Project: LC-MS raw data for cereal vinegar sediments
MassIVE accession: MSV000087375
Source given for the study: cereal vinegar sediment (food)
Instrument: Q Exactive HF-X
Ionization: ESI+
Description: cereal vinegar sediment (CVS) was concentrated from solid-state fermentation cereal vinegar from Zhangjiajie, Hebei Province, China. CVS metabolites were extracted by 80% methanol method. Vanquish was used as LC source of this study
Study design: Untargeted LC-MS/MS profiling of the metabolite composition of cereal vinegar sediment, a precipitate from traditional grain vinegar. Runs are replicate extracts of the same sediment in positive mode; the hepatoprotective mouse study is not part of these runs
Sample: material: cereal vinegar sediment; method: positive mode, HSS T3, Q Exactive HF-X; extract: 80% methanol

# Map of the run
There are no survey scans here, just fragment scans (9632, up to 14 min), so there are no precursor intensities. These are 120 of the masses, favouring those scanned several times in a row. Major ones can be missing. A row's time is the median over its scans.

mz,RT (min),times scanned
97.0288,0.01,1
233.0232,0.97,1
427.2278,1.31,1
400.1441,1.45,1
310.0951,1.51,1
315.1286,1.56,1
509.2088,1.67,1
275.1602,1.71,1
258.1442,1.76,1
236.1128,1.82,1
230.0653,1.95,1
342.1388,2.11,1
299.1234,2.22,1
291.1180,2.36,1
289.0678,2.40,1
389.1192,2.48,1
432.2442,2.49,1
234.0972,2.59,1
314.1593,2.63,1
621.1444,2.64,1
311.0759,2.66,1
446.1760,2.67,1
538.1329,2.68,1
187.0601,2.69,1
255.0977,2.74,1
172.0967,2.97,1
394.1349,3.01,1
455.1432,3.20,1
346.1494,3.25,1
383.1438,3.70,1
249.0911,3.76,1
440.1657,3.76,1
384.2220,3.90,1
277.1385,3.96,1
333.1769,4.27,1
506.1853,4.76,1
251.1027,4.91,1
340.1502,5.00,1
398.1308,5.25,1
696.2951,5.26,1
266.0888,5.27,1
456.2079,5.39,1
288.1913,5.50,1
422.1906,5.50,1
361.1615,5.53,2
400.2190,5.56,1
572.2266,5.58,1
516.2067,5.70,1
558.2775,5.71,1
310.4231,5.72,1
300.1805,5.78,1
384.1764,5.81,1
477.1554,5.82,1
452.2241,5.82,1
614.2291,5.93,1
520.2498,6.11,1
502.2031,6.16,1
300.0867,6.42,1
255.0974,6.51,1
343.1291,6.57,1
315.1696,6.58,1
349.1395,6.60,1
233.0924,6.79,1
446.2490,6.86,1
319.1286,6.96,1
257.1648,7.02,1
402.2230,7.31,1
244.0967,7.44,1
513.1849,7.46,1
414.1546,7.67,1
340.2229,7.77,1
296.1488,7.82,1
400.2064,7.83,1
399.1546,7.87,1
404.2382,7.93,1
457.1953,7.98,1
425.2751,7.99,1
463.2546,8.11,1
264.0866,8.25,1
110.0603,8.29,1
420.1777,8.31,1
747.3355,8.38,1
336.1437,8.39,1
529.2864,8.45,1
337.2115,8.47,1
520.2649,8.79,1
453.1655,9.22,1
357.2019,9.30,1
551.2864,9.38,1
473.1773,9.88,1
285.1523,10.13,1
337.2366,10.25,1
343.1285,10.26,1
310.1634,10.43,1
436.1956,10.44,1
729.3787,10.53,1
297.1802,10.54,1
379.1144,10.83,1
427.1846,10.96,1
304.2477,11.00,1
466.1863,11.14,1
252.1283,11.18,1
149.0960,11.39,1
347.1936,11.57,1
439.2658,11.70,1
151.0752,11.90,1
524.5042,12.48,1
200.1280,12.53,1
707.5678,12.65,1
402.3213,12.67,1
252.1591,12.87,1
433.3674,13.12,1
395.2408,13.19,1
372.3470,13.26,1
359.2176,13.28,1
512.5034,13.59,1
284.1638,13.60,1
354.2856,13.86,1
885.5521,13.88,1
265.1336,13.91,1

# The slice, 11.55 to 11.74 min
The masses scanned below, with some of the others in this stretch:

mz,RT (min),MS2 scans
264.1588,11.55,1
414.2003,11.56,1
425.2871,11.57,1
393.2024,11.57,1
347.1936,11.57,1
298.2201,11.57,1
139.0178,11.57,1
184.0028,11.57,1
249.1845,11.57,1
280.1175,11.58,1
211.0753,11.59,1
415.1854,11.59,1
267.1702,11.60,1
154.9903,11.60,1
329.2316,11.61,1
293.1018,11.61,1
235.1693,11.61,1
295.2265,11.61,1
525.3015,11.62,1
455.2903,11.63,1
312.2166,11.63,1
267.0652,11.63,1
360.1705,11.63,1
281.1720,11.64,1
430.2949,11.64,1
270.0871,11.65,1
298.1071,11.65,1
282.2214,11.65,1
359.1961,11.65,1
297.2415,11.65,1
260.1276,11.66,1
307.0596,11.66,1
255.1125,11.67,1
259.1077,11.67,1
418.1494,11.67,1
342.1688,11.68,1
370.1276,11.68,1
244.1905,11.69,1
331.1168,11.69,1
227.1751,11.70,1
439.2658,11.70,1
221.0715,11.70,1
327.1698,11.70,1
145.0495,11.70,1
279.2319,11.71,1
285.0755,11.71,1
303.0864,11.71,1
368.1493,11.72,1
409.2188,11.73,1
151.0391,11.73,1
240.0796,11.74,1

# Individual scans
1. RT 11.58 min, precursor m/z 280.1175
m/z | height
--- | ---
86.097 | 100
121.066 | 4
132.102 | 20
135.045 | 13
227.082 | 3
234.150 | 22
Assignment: Tentative composition C14H18NO5+. Confidence 0.69.
Peak assignments:
- 135.045 = C8H7O2+
- 132.102 = C6H14NO2+
- 121.066 = C8H9O+
- 86.097 = C5H12N+

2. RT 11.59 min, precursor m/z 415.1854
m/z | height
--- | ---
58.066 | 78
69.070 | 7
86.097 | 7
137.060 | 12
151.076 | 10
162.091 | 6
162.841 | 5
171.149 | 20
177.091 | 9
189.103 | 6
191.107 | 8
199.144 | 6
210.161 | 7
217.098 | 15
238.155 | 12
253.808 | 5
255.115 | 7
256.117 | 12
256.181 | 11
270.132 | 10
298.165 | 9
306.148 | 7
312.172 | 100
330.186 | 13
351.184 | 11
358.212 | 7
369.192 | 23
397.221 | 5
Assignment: Low-mass fragments fit 86.097 C5H12N+, 69.070 C5H9+. No confident formula. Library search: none.

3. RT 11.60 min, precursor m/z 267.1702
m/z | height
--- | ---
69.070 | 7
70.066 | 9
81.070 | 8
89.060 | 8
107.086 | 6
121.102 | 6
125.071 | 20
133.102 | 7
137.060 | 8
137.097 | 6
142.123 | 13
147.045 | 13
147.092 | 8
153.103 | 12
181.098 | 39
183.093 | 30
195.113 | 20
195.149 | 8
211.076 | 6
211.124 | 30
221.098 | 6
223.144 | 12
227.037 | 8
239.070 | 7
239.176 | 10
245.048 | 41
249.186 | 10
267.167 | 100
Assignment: Precursor loses CO to 239.176. Low-mass fragments fit 153.103 C8H13N2O+, 147.092 C9H11N2+, 142.123 C8H16NO+, 137.097 C9H13O+, 133.102 C10H13+, 125.071 C6H9N2O+, 121.102 C9H13+, 107.086 C8H11+, 89.060 C4H9O2+, 81.070 C6H9+, 70.066 C4H8N+, 69.070 C5H9+. No confident formula. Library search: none.

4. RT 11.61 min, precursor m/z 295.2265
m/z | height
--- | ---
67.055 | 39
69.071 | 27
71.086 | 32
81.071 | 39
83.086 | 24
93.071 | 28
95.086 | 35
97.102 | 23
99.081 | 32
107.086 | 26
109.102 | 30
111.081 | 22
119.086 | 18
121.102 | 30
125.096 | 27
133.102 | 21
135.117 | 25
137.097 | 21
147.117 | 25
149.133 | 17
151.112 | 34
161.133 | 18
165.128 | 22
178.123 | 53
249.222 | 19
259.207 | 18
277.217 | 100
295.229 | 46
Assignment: C18H31O3+; most likely C18H30O3 as [M+H]+. No structure assigned. Confidence 1.00.
Peak assignments:
- 295.229 = C18H31O3+ precursor
- 277.217 = C18H29O2+ (H2O lost)
- 259.207 = C18H27O+ (2 H2O lost)
- 249.222 = C17H29O+ (CH2O2 lost)
- 165.128 = C11H17O+
- 161.133 = C12H17+
- 151.112 = C10H15O+
- 149.133 = C11H17+
- 147.117 = C11H15+
- 137.097 = C9H13O+
- 135.117 = C10H15+
- 133.102 = C10H13+
- 125.096 = C8H13O+
- 121.102 = C9H13+
- 119.086 = C9H11+
- 111.081 = C7H11O+
- 109.102 = C8H13+
- 107.086 = C8H11+
- 99.081 = C6H11O+
- 97.102 = C7H13+
- 95.086 = C7H11+
- 93.071 = C7H9+
- 83.086 = C6H11+
- 81.071 = C6H9+
- 71.086 = C5H11+
- 69.071 = C5H9+
- 67.055 = C5H7+

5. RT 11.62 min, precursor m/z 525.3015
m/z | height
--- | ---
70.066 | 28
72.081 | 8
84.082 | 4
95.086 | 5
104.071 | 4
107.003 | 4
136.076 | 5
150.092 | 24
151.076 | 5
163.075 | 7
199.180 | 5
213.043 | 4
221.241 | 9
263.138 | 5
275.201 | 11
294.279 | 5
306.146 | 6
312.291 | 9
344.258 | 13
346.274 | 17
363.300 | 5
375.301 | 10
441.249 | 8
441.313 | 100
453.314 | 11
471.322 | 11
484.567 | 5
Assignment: Low-mass fragments fit 150.092 C9H12NO+, 136.076 C8H10NO+, 95.086 C7H11+, 72.081 C4H10N+, 70.066 C4H8N+. No confident formula. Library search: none.

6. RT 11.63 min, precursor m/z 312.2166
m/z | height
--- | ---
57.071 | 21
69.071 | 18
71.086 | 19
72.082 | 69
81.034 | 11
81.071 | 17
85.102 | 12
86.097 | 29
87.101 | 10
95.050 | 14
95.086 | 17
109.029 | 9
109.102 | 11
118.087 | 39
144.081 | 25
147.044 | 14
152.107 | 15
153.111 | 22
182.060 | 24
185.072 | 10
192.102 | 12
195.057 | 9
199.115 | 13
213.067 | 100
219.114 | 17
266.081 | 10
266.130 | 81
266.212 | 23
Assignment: Composition C17H30NO4+; not identified further. Confidence 0.91.
Peak assignments:
- 266.212 = C16H28NO2+ (CH2O2 lost)
- 152.107 = C9H14NO+
- 147.044 = C9H7O2+
- 144.081 = C10H10N+
- 118.087 = C5H12NO2+
- 109.102 = C8H13+
- 109.029 = C6H5O2+
- 95.086 = C7H11+
- 95.050 = C6H7O+
- 86.097 = C5H12N+
- 85.102 = C6H13+
- 81.071 = C6H9+
- 81.034 = C5H5O+
- 72.082 = C4H10N+
- 71.086 = C5H11+
- 69.071 = C5H9+
- 57.071 = C4H9+

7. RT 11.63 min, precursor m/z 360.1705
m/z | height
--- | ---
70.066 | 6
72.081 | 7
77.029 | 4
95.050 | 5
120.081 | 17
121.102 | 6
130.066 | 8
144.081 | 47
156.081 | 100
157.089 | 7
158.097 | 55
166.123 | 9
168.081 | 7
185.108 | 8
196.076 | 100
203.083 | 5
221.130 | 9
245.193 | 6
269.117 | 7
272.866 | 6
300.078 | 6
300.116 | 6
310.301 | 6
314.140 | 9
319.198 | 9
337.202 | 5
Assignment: C22H22N3O2+; most likely C22H21N3O2 as [M+H]+. No structure assigned. Confidence 0.98. Class: Indoles and derivatives.
Candidates for C22H21N3O2 [M+H]+, with the chance of each:
- 0.46 Penicimine A, CC1c2[nH]c3ccccc3c2CC2C(=O)NC(Cc3ccccc3)C(=O)N21
- 0.54 something else
Peak assignments:
- 221.130 = C12H17N2O2+
- 203.083 = C11H11N2O2+
- 196.076 = C13H10NO+
- 185.108 = C12H13N2+
- 168.081 = C12H10N+
- 166.123 = C10H16NO+
- 158.097 = C11H12N+
- 156.081 = C11H10N+
- 144.081 = C10H10N+
- 130.066 = C9H8N+
- 121.102 = C9H13+
- 120.081 = C8H10N+
- 95.050 = C6H7O+
- 72.081 = C4H10N+
- 70.066 = C4H8N+

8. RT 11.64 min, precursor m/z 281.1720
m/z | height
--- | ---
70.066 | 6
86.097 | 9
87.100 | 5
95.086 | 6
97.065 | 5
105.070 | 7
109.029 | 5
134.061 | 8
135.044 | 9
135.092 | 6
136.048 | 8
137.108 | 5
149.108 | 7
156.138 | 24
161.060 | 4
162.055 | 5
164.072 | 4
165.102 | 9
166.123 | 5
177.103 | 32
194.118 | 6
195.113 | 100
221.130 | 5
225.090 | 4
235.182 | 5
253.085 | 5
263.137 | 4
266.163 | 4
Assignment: Tentative composition C14H26NaO4+. The call may need more than this one scan.

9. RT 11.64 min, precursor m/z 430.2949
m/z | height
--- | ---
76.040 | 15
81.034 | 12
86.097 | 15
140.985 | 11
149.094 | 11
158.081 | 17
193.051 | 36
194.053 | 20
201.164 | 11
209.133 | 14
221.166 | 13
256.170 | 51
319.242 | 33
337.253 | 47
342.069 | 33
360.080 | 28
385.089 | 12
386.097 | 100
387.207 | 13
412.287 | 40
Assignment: Tentative composition C26H40NO4+.

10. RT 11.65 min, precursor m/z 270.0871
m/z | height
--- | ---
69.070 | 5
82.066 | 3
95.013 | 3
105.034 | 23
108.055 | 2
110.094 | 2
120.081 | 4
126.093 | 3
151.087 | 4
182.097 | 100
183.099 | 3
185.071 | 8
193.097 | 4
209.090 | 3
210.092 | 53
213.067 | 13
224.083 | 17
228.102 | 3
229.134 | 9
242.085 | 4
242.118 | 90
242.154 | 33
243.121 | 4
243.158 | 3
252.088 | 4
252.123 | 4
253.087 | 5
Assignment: C14H12N3O3+; most likely C14H11N3O3 as [M+H]+. No structure assigned.

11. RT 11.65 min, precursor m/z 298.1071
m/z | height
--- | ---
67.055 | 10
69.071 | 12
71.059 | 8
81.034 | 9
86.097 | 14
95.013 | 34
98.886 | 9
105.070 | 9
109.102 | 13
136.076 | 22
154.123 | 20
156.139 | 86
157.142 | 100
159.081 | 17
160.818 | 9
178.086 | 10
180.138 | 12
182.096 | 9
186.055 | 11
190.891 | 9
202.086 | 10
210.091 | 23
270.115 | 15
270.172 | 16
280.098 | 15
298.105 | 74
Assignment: Tentative composition C17H16NO4+. May be an in-source fragment.

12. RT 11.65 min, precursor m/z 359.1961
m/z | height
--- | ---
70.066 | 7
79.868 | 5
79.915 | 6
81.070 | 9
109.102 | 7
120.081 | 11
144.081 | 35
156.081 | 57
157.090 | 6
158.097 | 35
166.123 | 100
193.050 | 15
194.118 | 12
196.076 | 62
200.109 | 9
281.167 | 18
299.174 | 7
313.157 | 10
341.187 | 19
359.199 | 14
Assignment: C20H27N2O4+; most likely C20H26N2O4 as [M+H]+. No structure assigned. Confidence 0.73.
Candidates for C20H26N2O4 [M+H]+, with the chance of each:
- 0.11 O=C(CN1CC2(CCCCC2)CC1=O)NC(Cc1ccccc1)C(=O)O (in silico)
- 0.04 Binospirone, O=C1CC2(CCCC2)CC(=O)N1CCNCC1COc2ccccc2O1
- 0.85 something else
Peak assignments:
- 359.199 = C20H27N2O4+ precursor
- 341.187 = C20H25N2O3+ (H2O lost)
- 313.157 = C18H21N2O3+ (C2H6O lost)
- 200.109 = C13H14NO+
- 196.076 = C13H10NO+
- 194.118 = C11H16NO2+
- 193.050 = C10H9O4+
- 166.123 = C10H16NO+
- 158.097 = C11H12N+
- 156.081 = C11H10N+
- 144.081 = C10H10N+
- 120.081 = C8H10N+
- 109.102 = C8H13+
- 81.070 = C6H9+
- 70.066 = C4H8N+

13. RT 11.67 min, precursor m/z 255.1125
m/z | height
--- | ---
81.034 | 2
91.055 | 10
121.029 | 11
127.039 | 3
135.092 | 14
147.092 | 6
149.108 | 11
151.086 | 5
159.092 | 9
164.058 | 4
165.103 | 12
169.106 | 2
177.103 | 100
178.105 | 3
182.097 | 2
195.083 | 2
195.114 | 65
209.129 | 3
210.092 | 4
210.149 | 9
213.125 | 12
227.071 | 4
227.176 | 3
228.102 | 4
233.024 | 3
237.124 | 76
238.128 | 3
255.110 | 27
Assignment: Low-mass fragments fit 165.103 C9H13N2O+, 159.092 C10H11N2+, 149.108 C9H13N2+, 135.092 C8H11N2+, 91.055 C7H7+. No confident formula. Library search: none.

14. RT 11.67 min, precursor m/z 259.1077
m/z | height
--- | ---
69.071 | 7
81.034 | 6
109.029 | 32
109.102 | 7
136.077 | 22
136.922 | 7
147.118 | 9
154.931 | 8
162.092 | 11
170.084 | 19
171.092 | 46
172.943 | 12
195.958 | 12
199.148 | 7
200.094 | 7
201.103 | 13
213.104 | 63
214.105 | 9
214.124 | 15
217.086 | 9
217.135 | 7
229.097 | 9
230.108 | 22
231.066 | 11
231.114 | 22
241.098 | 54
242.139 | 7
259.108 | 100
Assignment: Composition C14H15N2O3+; not identified further. Confidence 0.99.
Peak assignments:
- 259.108 = C14H15N2O3+ precursor
- 241.098 = C14H13N2O2+ (H2O lost)
- 231.114 = C13H15N2O2+ (CO lost)
- 229.097 = C13H13N2O2+ (CH2O lost)
- 217.086 = C13H13O3+ (CH2N2 lost)
- 213.104 = C13H13N2O+ (CH2O2 lost)
- 201.103 = C12H13N2O+ (C2H2O2 lost)
- 171.092 = C11H11N2+ (C3H4O3 lost)
- 170.084 = C11H10N2+•
- 162.092 = C10H12NO+ (C4H3NO2 lost)
- 147.118 = C11H15+
- 136.077 = C8H10NO+
- 109.029 = C6H5O2+
- 81.034 = C5H5O+
- 69.071 = C5H9+

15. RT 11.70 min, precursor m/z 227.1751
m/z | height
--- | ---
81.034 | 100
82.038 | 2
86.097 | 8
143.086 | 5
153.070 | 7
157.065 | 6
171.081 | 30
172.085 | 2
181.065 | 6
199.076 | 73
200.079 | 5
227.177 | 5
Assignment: C12H23N2O2+; most likely C12H22N2O2 as [M+H]+. No structure assigned.

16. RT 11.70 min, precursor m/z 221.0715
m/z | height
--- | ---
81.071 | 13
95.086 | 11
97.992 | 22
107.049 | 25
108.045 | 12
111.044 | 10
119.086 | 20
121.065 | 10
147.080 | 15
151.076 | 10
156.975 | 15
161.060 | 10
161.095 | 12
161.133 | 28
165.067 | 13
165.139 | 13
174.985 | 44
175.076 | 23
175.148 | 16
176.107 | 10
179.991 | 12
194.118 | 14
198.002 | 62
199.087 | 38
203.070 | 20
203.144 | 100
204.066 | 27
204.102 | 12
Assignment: Low-mass fragments fit 121.065 C8H9O+, 119.086 C9H11+, 107.049 C7H7O+, 95.086 C7H11+, 81.071 C6H9+. No confident formula. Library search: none.

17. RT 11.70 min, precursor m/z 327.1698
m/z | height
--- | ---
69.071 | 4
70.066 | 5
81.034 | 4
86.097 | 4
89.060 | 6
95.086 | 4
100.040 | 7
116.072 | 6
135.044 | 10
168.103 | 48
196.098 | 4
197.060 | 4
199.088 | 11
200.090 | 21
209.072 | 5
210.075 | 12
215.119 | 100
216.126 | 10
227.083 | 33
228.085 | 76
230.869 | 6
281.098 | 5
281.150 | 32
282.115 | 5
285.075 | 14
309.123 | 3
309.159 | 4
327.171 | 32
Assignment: Low-mass fragments fit 116.072 C5H10NO2+, 100.040 C4H6NO2+, 89.060 C4H9O2+. No confident formula. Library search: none.

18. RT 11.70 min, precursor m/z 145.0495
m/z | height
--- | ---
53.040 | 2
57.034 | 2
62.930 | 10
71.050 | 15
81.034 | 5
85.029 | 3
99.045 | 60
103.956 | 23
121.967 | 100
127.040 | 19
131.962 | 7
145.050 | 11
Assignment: Composition C6H9O4+; not identified further. Much of the strong signal is not assigned to this ion.

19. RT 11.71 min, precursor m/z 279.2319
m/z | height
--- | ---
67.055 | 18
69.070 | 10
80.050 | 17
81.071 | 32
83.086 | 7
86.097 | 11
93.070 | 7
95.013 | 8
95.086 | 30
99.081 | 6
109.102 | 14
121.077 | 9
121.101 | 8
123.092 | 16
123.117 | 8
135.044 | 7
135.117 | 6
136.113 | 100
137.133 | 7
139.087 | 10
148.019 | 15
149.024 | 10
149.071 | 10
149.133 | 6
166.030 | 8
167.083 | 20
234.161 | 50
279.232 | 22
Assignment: Low-mass fragments fit 149.133 C11H17+, 137.133 C10H17+, 123.117 C9H15+, 121.101 C9H13+, 109.102 C8H13+, 99.081 C6H11O+, 95.086 C7H11+, 95.013 C5H3O2+, 93.070 C7H9+, 86.097 C5H12N+, 83.086 C6H11+, 81.071 C6H9+, 69.070 C5H9+, 67.055 C5H7+. No confident formula. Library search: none.

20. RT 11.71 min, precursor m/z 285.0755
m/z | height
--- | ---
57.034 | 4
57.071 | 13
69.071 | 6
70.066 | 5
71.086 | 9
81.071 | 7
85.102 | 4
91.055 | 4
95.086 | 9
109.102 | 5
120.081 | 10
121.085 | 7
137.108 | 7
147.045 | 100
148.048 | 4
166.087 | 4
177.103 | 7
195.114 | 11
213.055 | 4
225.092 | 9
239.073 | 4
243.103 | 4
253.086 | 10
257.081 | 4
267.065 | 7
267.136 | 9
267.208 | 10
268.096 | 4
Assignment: C16H13O5+; most likely C16H12O5 as [M+H]+. No structure assigned. Confidence 0.78.
Peak assignments:
- 257.081 = C15H13O4+ (CO lost)
- 147.045 = C9H7O2+
- 57.034 = C3H5O+

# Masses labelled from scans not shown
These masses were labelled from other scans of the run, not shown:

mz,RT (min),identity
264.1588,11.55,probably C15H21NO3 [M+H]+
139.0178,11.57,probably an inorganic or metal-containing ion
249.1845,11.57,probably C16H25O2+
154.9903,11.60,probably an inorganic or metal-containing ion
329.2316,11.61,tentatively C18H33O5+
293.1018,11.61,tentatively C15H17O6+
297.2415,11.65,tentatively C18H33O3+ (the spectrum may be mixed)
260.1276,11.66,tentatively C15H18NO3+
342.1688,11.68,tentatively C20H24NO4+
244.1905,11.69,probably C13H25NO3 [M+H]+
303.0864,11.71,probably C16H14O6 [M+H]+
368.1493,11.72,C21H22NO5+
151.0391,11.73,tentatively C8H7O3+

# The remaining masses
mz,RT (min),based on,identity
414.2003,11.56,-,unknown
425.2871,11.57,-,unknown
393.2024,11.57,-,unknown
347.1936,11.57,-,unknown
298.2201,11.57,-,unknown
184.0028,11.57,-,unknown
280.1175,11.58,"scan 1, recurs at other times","tentatively C14H18NO5+ (perhaps background, or a peak's tail)"
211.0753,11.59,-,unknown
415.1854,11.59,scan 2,unknown
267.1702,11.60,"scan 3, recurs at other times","unknown (perhaps background, or a peak's tail)"
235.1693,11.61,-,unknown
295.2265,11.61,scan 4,probably C18H30O3 [M+H]+
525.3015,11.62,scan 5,unknown
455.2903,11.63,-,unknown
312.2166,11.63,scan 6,C17H30NO4+
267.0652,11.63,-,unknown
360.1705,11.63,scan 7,probably C22H21N3O2 [M+H]+
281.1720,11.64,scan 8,tentatively C14H26NaO4+
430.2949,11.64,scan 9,tentatively C26H40NO4+
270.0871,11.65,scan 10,probably C14H11N3O3 [M+H]+
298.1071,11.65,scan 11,tentatively C17H16NO4+
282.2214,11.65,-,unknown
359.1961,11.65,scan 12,probably C20H26N2O4 [M+H]+
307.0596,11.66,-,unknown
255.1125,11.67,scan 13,unknown
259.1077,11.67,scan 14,C14H15N2O3+
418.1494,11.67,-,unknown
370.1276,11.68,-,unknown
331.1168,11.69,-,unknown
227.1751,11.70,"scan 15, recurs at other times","probably C12H22N2O2 [M+H]+ (perhaps background, or a peak's tail)"
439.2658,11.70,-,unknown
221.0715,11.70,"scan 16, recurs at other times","unknown (perhaps background, or a peak's tail)"
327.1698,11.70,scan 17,unknown
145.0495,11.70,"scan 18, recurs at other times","probably C6H9O4+ (the spectrum may be mixed) (perhaps background, or a peak's tail)"
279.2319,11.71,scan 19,unknown
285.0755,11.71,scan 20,probably C16H12O5 [M+H]+
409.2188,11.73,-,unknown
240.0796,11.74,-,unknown